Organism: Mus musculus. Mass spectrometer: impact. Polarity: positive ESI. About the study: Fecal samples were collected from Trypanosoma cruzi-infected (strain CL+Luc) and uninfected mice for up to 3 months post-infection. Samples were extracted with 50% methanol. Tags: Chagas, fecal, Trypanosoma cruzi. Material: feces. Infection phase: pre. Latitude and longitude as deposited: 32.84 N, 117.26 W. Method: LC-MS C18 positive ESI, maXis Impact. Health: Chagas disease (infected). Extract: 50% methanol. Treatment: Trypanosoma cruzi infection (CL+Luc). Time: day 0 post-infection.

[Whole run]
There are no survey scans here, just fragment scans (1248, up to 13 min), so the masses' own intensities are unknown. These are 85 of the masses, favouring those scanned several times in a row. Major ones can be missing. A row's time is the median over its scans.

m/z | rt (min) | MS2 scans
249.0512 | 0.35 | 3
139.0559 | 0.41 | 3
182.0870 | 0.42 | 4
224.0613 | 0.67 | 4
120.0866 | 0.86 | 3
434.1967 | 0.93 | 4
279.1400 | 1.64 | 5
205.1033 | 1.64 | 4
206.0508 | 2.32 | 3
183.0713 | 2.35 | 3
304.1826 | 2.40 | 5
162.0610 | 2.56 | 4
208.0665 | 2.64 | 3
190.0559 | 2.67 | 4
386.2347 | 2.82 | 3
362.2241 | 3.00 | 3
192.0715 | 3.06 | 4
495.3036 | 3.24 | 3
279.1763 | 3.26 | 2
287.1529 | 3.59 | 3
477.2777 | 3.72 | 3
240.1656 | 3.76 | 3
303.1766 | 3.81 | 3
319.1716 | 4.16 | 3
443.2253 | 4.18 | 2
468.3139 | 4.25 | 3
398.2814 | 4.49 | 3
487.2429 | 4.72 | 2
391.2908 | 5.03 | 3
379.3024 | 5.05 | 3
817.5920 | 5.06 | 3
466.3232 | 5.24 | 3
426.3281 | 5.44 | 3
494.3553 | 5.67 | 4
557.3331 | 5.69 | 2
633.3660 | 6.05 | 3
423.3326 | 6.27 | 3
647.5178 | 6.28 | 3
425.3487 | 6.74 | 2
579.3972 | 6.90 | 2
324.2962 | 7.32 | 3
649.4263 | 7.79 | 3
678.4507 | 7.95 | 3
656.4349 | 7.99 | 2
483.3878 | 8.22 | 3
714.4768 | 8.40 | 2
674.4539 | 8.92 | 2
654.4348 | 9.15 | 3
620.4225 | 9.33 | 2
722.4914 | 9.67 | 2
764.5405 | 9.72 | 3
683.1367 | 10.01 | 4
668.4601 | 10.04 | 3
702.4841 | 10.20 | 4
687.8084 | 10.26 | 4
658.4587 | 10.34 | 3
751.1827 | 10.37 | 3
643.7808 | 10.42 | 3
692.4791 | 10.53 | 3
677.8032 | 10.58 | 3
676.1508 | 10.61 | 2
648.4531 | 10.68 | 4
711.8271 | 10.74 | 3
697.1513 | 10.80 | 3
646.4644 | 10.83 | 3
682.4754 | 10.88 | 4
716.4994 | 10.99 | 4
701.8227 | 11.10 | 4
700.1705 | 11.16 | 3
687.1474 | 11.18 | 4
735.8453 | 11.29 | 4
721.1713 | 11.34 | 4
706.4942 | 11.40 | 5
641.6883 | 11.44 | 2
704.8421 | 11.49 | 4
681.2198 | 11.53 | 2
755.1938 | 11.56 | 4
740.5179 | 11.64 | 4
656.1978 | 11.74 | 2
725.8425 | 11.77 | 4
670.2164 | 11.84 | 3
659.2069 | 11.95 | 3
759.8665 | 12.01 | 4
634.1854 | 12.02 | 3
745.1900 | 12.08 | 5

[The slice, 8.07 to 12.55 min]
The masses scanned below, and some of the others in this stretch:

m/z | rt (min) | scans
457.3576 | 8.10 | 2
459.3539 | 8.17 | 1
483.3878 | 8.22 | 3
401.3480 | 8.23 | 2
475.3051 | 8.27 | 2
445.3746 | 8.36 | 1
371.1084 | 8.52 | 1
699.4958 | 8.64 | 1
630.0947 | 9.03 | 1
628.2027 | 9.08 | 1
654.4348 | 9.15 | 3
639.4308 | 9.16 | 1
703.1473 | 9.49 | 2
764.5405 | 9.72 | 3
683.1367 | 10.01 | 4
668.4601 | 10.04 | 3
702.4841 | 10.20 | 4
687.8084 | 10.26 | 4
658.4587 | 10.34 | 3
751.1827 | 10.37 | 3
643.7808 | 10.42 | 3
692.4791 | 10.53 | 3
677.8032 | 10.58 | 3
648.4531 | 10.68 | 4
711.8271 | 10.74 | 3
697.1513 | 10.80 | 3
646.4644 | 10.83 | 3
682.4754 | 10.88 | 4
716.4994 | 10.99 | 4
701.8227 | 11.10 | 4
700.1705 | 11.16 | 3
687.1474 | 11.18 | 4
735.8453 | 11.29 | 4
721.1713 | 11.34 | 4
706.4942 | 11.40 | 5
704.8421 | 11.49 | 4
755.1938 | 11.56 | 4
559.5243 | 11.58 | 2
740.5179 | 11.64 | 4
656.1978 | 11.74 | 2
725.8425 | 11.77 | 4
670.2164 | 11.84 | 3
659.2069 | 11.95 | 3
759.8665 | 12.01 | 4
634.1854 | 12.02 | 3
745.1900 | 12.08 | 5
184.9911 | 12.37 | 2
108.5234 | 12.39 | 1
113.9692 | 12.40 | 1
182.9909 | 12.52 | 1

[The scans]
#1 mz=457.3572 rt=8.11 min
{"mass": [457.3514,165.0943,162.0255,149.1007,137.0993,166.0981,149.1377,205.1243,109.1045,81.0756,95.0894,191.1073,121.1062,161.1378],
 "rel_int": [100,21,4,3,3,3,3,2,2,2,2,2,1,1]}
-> Best ion formula, uncertain: C26H49O6+. A better scan would help confirm this.

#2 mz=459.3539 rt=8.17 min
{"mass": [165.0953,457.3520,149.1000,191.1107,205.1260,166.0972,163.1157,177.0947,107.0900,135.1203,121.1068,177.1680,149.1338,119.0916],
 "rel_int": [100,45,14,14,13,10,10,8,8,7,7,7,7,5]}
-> Best ion formula, uncertain: C29H47O4+. A better scan would help confirm this. Some main peaks are unassigned, so the spectrum may be mixed.

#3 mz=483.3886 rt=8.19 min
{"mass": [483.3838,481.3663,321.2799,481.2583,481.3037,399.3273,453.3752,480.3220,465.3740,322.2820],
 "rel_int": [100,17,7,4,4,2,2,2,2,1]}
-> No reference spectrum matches. Candidate ion formulas, none certain: C32H51O3+, score 0.60. The first would be C32H50O3 as [M+H]+. If C32H51O3+: fragment formulas: 465.3740 C32H49O2+, 453.3752 C31H49O2+, 399.3273 C27H43O2+, 321.2799 C21H37O2+.

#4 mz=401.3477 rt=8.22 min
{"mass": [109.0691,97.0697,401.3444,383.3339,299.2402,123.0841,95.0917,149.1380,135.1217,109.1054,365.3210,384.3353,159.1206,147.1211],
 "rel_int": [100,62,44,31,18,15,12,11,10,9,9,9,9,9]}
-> Fragments: 383.3339 C27H43O+, 365.3210 C27H41+, 299.2402 C21H31O+. Ion C27H45O2+, likely [M+H]+ of C27H44O2; structure open. Some main peaks are unassigned, so the spectrum may be mixed.

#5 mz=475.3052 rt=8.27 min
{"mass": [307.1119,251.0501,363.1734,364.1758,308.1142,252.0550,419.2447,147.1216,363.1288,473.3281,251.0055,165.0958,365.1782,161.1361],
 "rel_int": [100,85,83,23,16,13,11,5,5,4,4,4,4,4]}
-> Ion C28H44O4P+, likely [M+H]+ of C28H43O4P; structure open. Likely class: Organic phosphoric acids and derivatives.

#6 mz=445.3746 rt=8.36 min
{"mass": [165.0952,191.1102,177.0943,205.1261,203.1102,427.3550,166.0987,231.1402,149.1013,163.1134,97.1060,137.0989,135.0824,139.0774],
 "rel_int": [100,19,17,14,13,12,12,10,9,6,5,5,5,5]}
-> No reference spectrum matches. Candidate ion formulas, none certain: C26H53O3S+, score 0.16.

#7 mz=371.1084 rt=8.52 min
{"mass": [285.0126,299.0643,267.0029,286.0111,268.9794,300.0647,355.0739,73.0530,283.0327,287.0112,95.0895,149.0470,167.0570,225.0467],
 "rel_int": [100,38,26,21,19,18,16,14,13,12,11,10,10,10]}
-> Reads as siloxane background ion.

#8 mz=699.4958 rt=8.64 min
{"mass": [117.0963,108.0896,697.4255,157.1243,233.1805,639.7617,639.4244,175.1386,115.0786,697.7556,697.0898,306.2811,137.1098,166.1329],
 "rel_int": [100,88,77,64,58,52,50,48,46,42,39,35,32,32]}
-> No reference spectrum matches. Formula: undetermined. By mass alone: 157.1243 C9H17O2+.

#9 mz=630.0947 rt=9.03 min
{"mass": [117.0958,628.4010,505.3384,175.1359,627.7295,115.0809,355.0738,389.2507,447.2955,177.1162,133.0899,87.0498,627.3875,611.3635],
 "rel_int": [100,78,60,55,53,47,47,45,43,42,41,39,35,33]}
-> Reads as siloxane background ion. A better scan would help confirm this.

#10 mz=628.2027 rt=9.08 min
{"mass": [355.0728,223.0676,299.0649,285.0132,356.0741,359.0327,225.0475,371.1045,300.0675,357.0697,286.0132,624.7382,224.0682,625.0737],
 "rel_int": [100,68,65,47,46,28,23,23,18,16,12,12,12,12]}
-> Reads as siloxane background ion. A better scan would help confirm this.

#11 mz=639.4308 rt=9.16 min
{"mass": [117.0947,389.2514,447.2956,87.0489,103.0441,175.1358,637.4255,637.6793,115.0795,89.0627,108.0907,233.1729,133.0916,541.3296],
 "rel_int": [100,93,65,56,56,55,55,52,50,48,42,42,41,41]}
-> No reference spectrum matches. Formula: undetermined.

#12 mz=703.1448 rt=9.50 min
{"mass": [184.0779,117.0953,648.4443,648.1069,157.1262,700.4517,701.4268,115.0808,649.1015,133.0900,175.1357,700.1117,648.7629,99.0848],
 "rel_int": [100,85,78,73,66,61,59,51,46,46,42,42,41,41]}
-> Reads as siloxane background ion. A better scan would help confirm this.

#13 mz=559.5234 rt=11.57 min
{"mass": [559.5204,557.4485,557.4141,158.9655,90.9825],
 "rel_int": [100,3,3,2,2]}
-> Reads as inorganic or metal-containing ion. A better scan would help confirm this.

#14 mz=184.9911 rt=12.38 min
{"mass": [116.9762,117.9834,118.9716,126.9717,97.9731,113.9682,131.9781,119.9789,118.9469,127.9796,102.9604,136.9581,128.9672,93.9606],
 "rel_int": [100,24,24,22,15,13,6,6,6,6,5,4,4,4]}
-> Reads as inorganic or metal-containing ion.

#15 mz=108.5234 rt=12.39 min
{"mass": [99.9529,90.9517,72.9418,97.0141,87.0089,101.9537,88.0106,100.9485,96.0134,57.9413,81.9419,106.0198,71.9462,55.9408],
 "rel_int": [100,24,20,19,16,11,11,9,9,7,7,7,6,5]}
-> Reads as inorganic or metal-containing ion.

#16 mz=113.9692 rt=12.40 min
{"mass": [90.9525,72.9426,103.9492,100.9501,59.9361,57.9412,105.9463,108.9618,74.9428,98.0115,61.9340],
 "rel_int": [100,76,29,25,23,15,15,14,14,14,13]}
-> Reads as inorganic or metal-containing ion.

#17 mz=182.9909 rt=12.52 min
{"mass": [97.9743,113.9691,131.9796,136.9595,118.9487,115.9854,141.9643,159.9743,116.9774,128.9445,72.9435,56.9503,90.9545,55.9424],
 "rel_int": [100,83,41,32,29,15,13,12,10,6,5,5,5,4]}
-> Reads as inorganic or metal-containing ion.

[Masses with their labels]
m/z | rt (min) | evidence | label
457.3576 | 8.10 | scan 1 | tentatively C26H49O6+
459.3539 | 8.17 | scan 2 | tentatively C29H47O4+ (the spectrum may be mixed)
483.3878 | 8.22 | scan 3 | not assigned
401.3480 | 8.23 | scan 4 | probably C27H44O2 [M+H]+ (the spectrum may be mixed)
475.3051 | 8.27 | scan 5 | probably C28H43O4P [M+H]+
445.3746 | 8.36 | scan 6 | not assigned
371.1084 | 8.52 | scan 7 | probably a siloxane background ion
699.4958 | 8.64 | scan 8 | not assigned
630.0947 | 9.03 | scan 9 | probably a siloxane background ion
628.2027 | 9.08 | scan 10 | probably a siloxane background ion
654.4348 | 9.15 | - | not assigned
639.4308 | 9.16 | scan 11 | not assigned
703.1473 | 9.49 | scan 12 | probably a siloxane background ion, in a PEG-type series, so probably a contaminant
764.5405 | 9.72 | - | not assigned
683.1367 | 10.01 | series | likely a PEG-type polymer or detergent, one of a series 44.026 Da apart in neutral mass
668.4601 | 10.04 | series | likely a PEG-type polymer or detergent, one of a series 44.026 Da apart in neutral mass
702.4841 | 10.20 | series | likely a PEG-type polymer or detergent, one of a series 44.026 Da apart in neutral mass
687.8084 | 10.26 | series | likely a PEG-type polymer or detergent, one of a series 44.026 Da apart in neutral mass
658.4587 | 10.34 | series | likely a PEG-type polymer or detergent, one of a series 44.026 Da apart in neutral mass
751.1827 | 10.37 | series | likely a PEG-type polymer or detergent, one of a series 44.026 Da apart in neutral mass
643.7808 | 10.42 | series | likely a PEG-type polymer or detergent, one of a series 44.026 Da apart in neutral mass
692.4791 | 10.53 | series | likely a PEG-type polymer or detergent, one of a series 44.026 Da apart in neutral mass
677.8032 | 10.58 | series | likely a PEG-type polymer or detergent, one of a series 44.026 Da apart in neutral mass
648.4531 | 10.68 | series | likely a PEG-type polymer or detergent, one of a series 44.026 Da apart in neutral mass
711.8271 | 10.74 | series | likely a PEG-type polymer or detergent, one of a series 44.026 Da apart in neutral mass
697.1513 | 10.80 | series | likely a PEG-type polymer or detergent, one of a series 44.026 Da apart in neutral mass
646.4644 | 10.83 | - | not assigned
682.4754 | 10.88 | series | likely a PEG-type polymer or detergent, one of a series 44.026 Da apart in neutral mass
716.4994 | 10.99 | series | likely a PEG-type polymer or detergent, one of a series 44.026 Da apart in neutral mass
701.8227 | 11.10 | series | likely a PEG-type polymer or detergent, one of a series 44.026 Da apart in neutral mass
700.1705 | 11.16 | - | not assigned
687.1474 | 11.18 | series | likely a PEG-type polymer or detergent, one of a series 44.026 Da apart in neutral mass
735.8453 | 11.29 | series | likely a PEG-type polymer or detergent, one of a series 44.026 Da apart in neutral mass
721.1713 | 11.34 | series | likely a PEG-type polymer or detergent, one of a series 44.026 Da apart in neutral mass
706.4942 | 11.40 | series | likely a PEG-type polymer or detergent, one of a series 44.026 Da apart in neutral mass
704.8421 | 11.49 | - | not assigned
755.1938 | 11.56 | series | likely a PEG-type polymer or detergent, one of a series 44.026 Da apart in neutral mass
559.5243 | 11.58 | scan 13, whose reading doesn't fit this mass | not assigned
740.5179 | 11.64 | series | likely a PEG-type polymer or detergent, one of a series 44.026 Da apart in neutral mass
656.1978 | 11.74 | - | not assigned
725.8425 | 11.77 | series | likely a PEG-type polymer or detergent, one of a series 44.026 Da apart in neutral mass
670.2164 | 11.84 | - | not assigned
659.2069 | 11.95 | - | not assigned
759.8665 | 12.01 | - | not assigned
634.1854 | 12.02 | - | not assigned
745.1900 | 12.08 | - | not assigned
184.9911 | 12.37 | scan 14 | probably an inorganic or metal-containing ion
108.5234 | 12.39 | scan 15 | probably an inorganic or metal-containing ion
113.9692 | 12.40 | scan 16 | probably an inorganic or metal-containing ion
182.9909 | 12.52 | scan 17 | probably an inorganic or metal-containing ion